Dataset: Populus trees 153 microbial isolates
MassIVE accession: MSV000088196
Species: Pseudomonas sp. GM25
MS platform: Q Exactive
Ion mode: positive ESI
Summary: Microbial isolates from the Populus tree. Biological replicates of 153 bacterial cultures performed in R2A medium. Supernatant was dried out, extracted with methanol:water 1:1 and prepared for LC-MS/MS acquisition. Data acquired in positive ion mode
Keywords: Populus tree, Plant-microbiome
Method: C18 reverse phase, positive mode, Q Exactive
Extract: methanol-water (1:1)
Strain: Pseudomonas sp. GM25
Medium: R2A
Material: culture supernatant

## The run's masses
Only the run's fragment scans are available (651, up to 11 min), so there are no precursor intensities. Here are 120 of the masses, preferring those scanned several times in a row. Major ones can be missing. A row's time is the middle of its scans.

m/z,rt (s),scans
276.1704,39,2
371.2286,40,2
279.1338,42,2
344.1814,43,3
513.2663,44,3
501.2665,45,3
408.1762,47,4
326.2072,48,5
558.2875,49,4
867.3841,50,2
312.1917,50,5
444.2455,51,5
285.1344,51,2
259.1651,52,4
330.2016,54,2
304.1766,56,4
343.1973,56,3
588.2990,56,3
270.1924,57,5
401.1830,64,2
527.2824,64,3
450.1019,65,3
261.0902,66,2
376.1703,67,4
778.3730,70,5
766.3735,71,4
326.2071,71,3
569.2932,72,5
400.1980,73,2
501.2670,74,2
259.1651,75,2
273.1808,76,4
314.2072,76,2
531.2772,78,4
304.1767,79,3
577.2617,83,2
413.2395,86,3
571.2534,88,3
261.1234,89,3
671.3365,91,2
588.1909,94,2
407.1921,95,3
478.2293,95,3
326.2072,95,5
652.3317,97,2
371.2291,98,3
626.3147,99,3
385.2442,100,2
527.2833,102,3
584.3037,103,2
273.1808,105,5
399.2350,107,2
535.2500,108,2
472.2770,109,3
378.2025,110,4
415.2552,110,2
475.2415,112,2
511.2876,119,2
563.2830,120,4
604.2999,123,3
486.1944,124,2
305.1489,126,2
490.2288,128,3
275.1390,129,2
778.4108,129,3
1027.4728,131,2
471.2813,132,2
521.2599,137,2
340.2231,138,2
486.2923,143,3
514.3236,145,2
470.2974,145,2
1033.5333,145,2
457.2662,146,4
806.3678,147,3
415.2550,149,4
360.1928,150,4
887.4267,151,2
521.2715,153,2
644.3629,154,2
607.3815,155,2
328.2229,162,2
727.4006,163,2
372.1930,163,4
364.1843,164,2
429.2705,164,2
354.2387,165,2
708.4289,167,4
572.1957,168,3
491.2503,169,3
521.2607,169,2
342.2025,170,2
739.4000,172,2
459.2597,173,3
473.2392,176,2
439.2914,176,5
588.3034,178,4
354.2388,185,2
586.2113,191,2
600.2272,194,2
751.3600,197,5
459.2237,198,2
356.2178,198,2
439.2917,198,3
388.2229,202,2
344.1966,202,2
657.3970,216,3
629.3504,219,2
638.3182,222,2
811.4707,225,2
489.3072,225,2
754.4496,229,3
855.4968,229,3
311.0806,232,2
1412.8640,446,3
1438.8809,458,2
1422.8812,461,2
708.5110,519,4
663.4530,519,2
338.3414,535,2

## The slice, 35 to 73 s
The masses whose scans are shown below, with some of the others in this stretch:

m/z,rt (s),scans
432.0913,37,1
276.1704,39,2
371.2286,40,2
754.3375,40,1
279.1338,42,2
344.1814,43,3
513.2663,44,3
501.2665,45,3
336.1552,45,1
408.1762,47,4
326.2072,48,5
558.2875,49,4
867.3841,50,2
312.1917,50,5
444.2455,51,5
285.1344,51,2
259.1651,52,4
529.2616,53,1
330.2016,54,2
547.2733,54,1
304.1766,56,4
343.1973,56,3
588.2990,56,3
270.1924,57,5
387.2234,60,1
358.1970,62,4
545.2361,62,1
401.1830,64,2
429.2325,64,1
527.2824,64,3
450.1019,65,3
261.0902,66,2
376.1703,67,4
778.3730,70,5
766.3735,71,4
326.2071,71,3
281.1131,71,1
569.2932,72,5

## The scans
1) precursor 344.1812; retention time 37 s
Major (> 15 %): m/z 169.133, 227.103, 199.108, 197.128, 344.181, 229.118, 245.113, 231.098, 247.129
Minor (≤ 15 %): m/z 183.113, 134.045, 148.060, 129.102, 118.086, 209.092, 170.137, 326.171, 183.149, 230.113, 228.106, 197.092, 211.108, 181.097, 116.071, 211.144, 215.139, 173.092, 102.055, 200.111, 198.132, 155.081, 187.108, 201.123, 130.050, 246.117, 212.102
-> Assigned product ions: 227.103 C10H15N2O4+, 199.108 C9H15N2O3+, 197.128 C10H17N2O2+, 169.133 C9H17N2O+. [M+H]+ of C15H25N3O6; a weak lead is Pro-Val-Glu, CC(C)C(NC(=O)C1CCCN1)C(=O)NC(CCC(=O)O)C(=O)O or something close to it.

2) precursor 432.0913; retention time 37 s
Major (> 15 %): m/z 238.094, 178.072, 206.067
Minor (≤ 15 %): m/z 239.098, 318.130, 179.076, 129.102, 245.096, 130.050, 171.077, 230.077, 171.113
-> Assigned ions: 238.094 C9H12N5O3+, 206.067 C8H8N5O2+, 178.072 C7H8N5O+. Tentative composition C14H19N5O9P+.
Structure candidates for C14H18N5O9P [M+H]+, most likely first: COC(=O)C(C)Nc1nc2c(ncn2C2OC3COP(=O)(O)OC3C2O)c(=O)[nH]1 (in silico) (12%) | other (88%)

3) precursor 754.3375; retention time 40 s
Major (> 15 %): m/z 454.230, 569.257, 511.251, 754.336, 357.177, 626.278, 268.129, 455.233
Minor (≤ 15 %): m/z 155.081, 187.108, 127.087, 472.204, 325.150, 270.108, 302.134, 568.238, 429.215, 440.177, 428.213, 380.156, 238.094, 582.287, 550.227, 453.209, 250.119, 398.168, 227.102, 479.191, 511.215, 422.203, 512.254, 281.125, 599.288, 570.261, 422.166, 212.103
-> Low-mass fragments fit 155.081 C7H11N2O2+, 127.087 C6H11N2O+. Tentative formulas, best first: C31H48N9O13+, score 0.16.

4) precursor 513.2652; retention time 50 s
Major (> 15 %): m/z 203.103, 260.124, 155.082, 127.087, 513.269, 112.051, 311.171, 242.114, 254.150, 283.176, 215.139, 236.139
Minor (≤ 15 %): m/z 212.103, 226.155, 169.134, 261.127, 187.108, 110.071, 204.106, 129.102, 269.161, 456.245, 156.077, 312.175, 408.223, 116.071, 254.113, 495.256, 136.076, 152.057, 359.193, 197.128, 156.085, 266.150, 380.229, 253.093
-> [M+H]+ of C22H36N6O8; a weak lead is CC(C)C(NC(=O)C1CCCN1C(=O)CN)C(=O)NCC(=O)N1CCCC1C(=O)NC(CO)C(=O)O or something close to it.

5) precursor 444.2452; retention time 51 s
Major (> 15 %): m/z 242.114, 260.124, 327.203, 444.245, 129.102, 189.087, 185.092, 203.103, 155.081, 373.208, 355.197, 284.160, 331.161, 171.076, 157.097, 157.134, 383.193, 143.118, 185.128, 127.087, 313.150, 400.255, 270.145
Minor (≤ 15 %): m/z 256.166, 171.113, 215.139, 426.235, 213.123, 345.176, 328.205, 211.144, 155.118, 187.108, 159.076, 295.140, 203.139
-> Losses from the precursor: H2O to 426.235, CO2 to 400.255. Fragment formulas: 327.203 C15H27N4O4+, 260.124 C10H18N3O5+, 242.114 C10H16N3O4+. Tentative composition C19H34N5O7+.

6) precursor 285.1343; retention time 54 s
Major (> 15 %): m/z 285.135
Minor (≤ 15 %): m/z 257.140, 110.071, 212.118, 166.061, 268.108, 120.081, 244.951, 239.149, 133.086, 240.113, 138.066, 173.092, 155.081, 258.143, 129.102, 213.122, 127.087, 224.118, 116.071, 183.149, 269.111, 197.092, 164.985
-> Losses from the precursor: NH3 to 268.108, CO to 257.140. Fragments: 257.140 C14H17N4O+, 212.118 C13H14N3+, 166.061 C7H8N3O2+, 110.071 C5H8N3+. [M+H]+ of C15H16N4O2; a weak lead is CYCLO(-HIS-PHE), O=C1NC(Cc2cnc[nH]2)C(=O)NC1Cc1ccccc1 or something close to it.

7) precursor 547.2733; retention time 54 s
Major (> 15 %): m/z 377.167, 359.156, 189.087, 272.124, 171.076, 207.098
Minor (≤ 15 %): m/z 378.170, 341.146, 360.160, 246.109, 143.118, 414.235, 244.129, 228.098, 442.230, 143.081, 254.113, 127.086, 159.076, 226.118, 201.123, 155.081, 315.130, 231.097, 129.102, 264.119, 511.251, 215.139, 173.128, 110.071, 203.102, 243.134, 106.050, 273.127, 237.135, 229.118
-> Fragments: 377.167 C14H25N4O8+, 359.156 C14H23N4O7+. Ion C22H39N6O10+, likely [M+H]+ of C22H38N6O10; structure open.

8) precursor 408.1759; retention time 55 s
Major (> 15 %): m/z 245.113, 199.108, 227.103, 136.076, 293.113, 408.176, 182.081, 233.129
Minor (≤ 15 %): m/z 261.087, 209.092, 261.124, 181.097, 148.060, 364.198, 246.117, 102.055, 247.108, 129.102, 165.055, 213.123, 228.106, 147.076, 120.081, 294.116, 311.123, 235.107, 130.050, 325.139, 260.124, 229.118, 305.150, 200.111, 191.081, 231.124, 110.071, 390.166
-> Peaks explained: 245.113 C10H17N2O5+, 227.103 C10H15N2O4+, 199.108 C9H15N2O3+. [M+H]+ of C19H25N3O7; a weak lead is Pro-Glu-Tyr, O=C(O)CCC(NC(=O)C1CCCN1)C(=O)NC(Cc1ccc(O)cc1)C(=O)O or something close to it.
Structure candidates for C19H25N3O7 [M+H]+, most likely first: Pro-Glu-Tyr, O=C(O)CCC(NC(=O)C1CCCN1)C(=O)NC(Cc1ccc(O)cc1)C(=O)O (30%) | other (70%)

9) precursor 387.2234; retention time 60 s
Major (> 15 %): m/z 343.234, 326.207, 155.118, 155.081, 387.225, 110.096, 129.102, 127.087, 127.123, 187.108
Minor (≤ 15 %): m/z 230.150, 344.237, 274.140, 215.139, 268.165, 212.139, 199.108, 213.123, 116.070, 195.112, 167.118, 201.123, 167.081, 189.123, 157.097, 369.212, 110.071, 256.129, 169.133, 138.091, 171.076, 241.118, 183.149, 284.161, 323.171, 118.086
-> Losses from the precursor: CO2 to 343.234. Fragments: 343.234 C16H31N4O4+, 326.207 C16H28N3O4+. Ion C17H31N4O6+, likely [M+H]+ of C17H30N4O6; structure open.

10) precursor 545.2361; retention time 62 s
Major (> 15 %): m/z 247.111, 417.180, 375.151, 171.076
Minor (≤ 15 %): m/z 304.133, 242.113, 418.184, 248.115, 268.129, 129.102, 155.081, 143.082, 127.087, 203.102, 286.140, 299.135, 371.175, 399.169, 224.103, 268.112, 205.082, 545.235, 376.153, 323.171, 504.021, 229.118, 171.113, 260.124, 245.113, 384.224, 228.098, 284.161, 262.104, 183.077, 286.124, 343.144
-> Assigned ions: 417.180 C17H29N4O6S+, 375.151 C14H23N4O8+, 171.076 C7H11N2O3+. Ion C22H37N6O8S+, likely [M+H]+ of C22H36N6O8S; structure open.

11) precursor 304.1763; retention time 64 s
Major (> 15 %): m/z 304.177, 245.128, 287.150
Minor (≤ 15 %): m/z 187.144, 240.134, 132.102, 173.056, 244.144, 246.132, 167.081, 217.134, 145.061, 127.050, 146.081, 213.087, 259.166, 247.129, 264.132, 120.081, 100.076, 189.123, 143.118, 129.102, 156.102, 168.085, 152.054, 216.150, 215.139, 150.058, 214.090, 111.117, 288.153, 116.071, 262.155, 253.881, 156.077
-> Losses from the precursor: NH3 to 287.150. Peaks explained: 287.150 C15H19N4O2+, 245.128 C14H17N2O2+, 187.144 C9H19N2O2+. [M+H]+ of C15H21N5O2; a weak lead is N=C(N)NCCCC1NC(=O)C(Cc2ccccc2)NC1=O or something close to it. Class: Carboxylic acids and derivatives.

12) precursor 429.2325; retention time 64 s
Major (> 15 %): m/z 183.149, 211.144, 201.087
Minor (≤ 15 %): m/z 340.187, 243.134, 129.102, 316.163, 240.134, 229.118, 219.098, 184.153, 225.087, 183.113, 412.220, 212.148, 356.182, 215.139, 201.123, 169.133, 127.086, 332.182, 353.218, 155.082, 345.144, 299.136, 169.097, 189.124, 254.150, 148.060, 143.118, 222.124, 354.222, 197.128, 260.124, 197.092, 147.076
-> Peaks explained: 340.187 C16H26N3O5+, 243.134 C11H19N2O4+, 240.134 C11H18N3O3+, 211.144 C11H19N2O2+, 201.087 C8H13N2O4+, 183.149 C10H19N2O+. Ion C19H33N4O7+, likely [M+H]+ of C19H32N4O7; structure open.

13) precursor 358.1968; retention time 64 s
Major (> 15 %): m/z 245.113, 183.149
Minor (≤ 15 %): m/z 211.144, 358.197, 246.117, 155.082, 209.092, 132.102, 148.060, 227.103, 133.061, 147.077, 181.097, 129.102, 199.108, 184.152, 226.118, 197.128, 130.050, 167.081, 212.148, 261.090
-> Assigned product ions: 245.113 C10H17N2O5+, 183.149 C10H19N2O+. [M+H]+ of C16H27N3O6; a weak lead is Ile-Pro-Glu, CCC(C)C(N)C(=O)N1CCCC1C(=O)NC(CCC(=O)O)C(=O)O or something close to it.
Structure candidates for C16H27N3O6 [M+H]+, most likely first: Ile-Pro-Glu, CCC(C)C(N)C(=O)N1CCCC1C(=O)NC(CCC(=O)O)C(=O)O (16%) | Leu-Pro-Glu, CC(C)CC(N)C(=O)N1CCCC1C(=O)NC(CCC(=O)O)C(=O)O (10%) | other (74%)

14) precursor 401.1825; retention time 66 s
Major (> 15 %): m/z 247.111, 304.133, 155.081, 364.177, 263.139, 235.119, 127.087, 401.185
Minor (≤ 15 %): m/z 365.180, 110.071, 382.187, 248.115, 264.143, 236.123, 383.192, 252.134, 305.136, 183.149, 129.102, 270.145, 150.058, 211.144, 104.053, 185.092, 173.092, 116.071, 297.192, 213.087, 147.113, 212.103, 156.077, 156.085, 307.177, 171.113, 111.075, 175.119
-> Low-mass fragments fit 155.081 C7H11N2O2+, 127.087 C6H11N2O+, 110.071 C5H8N3+. Tentative formulas, best first: C20H25N4O5+, score 0.20.

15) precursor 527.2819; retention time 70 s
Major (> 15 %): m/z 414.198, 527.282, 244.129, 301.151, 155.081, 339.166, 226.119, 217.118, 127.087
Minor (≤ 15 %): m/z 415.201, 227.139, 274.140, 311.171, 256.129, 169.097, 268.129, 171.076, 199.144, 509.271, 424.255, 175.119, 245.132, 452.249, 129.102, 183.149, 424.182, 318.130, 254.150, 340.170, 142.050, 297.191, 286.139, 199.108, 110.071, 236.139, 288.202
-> Low-mass fragments fit 171.076 C7H11N2O3+, 169.097 C8H13N2O2+, 155.081 C7H11N2O2+, 127.087 C6H11N2O+. Tentative formulas, best first: C23H39N6O8+, score 0.28.

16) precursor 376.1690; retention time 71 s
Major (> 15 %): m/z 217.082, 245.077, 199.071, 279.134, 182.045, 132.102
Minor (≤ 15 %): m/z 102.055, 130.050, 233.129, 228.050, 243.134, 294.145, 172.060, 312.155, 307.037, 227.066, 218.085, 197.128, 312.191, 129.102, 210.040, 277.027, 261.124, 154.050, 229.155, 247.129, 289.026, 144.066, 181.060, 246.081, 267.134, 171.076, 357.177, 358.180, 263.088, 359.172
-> Low-mass fragments fit 132.102 C6H14NO2+, 130.050 C5H8NO3+, 102.055 C4H8NO2+. Tentative formulas, best first: C13H27N3NaO8+, score 0.12.

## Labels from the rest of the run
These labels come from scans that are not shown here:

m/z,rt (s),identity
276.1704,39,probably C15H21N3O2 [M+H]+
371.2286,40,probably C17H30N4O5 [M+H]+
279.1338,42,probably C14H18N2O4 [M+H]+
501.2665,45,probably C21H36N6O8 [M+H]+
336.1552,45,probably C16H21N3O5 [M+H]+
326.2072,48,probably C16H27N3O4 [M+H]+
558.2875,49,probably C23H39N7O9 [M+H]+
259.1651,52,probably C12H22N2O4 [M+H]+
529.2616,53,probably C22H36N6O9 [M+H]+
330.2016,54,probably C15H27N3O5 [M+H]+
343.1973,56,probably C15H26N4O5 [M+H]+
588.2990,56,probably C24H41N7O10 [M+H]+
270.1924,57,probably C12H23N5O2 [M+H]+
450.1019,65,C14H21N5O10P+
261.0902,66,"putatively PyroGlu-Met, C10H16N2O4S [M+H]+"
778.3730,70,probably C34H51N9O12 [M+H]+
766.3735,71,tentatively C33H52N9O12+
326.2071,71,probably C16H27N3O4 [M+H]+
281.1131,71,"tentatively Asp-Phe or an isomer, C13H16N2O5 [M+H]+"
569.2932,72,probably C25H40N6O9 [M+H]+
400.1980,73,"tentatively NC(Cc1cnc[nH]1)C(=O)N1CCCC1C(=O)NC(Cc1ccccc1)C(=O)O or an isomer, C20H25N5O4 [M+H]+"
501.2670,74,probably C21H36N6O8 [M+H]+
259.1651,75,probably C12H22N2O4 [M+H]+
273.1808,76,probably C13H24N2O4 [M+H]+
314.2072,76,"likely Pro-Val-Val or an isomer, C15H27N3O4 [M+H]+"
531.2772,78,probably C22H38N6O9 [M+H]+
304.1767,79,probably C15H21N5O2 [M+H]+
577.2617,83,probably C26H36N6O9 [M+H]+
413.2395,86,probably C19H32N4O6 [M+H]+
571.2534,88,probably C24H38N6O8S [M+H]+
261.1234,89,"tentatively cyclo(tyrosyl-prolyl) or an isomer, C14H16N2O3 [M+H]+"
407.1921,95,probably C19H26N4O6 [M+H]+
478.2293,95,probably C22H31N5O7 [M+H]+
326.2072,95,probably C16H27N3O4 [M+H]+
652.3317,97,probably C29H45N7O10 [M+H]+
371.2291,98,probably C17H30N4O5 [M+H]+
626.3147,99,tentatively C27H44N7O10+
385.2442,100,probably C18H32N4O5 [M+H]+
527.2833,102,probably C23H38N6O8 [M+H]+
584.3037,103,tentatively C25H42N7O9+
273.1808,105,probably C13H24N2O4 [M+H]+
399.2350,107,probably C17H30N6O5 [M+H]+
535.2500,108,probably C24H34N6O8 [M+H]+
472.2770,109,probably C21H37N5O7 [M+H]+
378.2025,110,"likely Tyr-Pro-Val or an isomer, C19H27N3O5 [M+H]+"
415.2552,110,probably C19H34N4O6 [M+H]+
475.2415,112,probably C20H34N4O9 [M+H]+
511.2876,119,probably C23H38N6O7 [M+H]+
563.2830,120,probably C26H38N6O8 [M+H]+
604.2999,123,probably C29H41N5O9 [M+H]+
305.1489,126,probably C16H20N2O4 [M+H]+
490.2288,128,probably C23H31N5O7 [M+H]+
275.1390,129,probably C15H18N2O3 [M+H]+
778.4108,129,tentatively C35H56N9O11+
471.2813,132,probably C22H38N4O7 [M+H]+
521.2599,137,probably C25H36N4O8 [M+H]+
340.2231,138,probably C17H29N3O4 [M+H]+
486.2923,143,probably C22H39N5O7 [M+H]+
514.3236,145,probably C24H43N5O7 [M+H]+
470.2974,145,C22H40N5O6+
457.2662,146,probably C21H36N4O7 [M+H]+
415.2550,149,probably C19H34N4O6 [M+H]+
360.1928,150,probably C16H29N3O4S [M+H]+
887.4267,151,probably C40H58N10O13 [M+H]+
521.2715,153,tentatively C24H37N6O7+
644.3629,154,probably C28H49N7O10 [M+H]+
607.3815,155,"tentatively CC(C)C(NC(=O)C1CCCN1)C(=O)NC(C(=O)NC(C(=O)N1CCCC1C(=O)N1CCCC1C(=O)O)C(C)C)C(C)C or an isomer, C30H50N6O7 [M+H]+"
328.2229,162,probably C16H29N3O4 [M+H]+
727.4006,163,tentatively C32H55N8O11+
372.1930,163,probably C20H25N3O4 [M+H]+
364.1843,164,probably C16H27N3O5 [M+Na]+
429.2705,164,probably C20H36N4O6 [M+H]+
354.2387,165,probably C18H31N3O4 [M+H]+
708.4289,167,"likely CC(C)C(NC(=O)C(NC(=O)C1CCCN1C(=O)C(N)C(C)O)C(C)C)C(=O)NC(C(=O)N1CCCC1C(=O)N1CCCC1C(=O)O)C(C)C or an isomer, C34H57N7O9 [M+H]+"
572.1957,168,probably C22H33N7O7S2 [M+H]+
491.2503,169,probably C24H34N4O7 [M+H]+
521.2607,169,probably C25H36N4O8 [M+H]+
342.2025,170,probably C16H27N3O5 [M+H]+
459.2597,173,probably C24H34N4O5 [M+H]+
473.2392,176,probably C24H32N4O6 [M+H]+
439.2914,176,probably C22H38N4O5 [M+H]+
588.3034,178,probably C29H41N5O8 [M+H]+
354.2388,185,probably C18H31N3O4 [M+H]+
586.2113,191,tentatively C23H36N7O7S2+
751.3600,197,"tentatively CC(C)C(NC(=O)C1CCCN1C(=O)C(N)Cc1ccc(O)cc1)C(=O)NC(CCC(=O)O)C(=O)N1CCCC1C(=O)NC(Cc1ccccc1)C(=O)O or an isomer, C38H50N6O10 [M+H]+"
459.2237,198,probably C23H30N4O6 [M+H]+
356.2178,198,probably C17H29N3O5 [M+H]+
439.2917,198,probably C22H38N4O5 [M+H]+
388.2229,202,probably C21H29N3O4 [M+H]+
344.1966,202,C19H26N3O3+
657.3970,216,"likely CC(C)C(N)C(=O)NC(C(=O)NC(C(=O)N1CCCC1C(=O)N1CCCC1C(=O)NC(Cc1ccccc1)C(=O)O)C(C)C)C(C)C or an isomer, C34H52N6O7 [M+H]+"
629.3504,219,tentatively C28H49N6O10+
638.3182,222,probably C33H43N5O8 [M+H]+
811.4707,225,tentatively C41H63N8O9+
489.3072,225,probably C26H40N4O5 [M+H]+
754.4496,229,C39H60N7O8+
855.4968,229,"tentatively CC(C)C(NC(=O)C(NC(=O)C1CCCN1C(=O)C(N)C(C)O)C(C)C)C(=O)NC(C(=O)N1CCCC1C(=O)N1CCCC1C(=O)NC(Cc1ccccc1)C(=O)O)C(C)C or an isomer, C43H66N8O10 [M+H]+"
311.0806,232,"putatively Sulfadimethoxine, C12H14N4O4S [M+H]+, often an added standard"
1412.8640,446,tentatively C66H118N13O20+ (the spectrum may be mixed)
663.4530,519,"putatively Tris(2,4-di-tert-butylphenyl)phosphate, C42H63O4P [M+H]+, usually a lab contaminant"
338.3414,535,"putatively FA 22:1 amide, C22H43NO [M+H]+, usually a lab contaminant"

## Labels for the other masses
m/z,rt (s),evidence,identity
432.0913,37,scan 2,tentatively C14H19N5O9P+
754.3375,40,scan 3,unlabelled
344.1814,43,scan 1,"tentatively Pro-Val-Glu or an isomer, C15H25N3O6 [M+H]+"
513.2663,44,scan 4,"tentatively CC(C)C(NC(=O)C1CCCN1C(=O)CN)C(=O)NCC(=O)N1CCCC1C(=O)NC(CO)C(=O)O or an isomer, C22H36N6O8 [M+H]+"
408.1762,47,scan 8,"tentatively Pro-Glu-Tyr or an isomer, C19H25N3O7 [M+H]+"
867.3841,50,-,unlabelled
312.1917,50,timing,probably [M+H-H2O]+ of the molecule that gives 330.2016 (C15H27N3O5)
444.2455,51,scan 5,tentatively C19H34N5O7+
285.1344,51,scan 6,"tentatively CYCLO(-HIS-PHE) or an isomer, C15H16N4O2 [M+H]+"
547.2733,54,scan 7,probably C22H38N6O10 [M+H]+
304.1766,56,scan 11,"tentatively N=C(N)NCCCC1NC(=O)C(Cc2ccccc2)NC1=O or an isomer, C15H21N5O2 [M+H]+"
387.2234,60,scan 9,probably C17H30N4O6 [M+H]+
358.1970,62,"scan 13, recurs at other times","tentatively Ile-Pro-Glu or an isomer, C16H27N3O6 [M+H]+ (perhaps background, or a peak's tail)"
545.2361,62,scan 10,probably C22H36N6O8S [M+H]+
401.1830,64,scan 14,unlabelled
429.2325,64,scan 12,probably C19H32N4O7 [M+H]+
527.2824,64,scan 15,unlabelled
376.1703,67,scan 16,unlabelled
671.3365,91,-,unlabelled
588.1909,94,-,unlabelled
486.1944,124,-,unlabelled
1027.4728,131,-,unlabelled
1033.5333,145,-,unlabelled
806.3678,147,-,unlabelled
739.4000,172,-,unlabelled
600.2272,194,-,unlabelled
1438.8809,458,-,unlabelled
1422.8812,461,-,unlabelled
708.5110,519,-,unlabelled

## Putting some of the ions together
- At 54 s, 2 masses probably come from one molecule, C15H27N3O5: 330.2016 [M+H]+ and 312.1917 [M+H-H2O]+.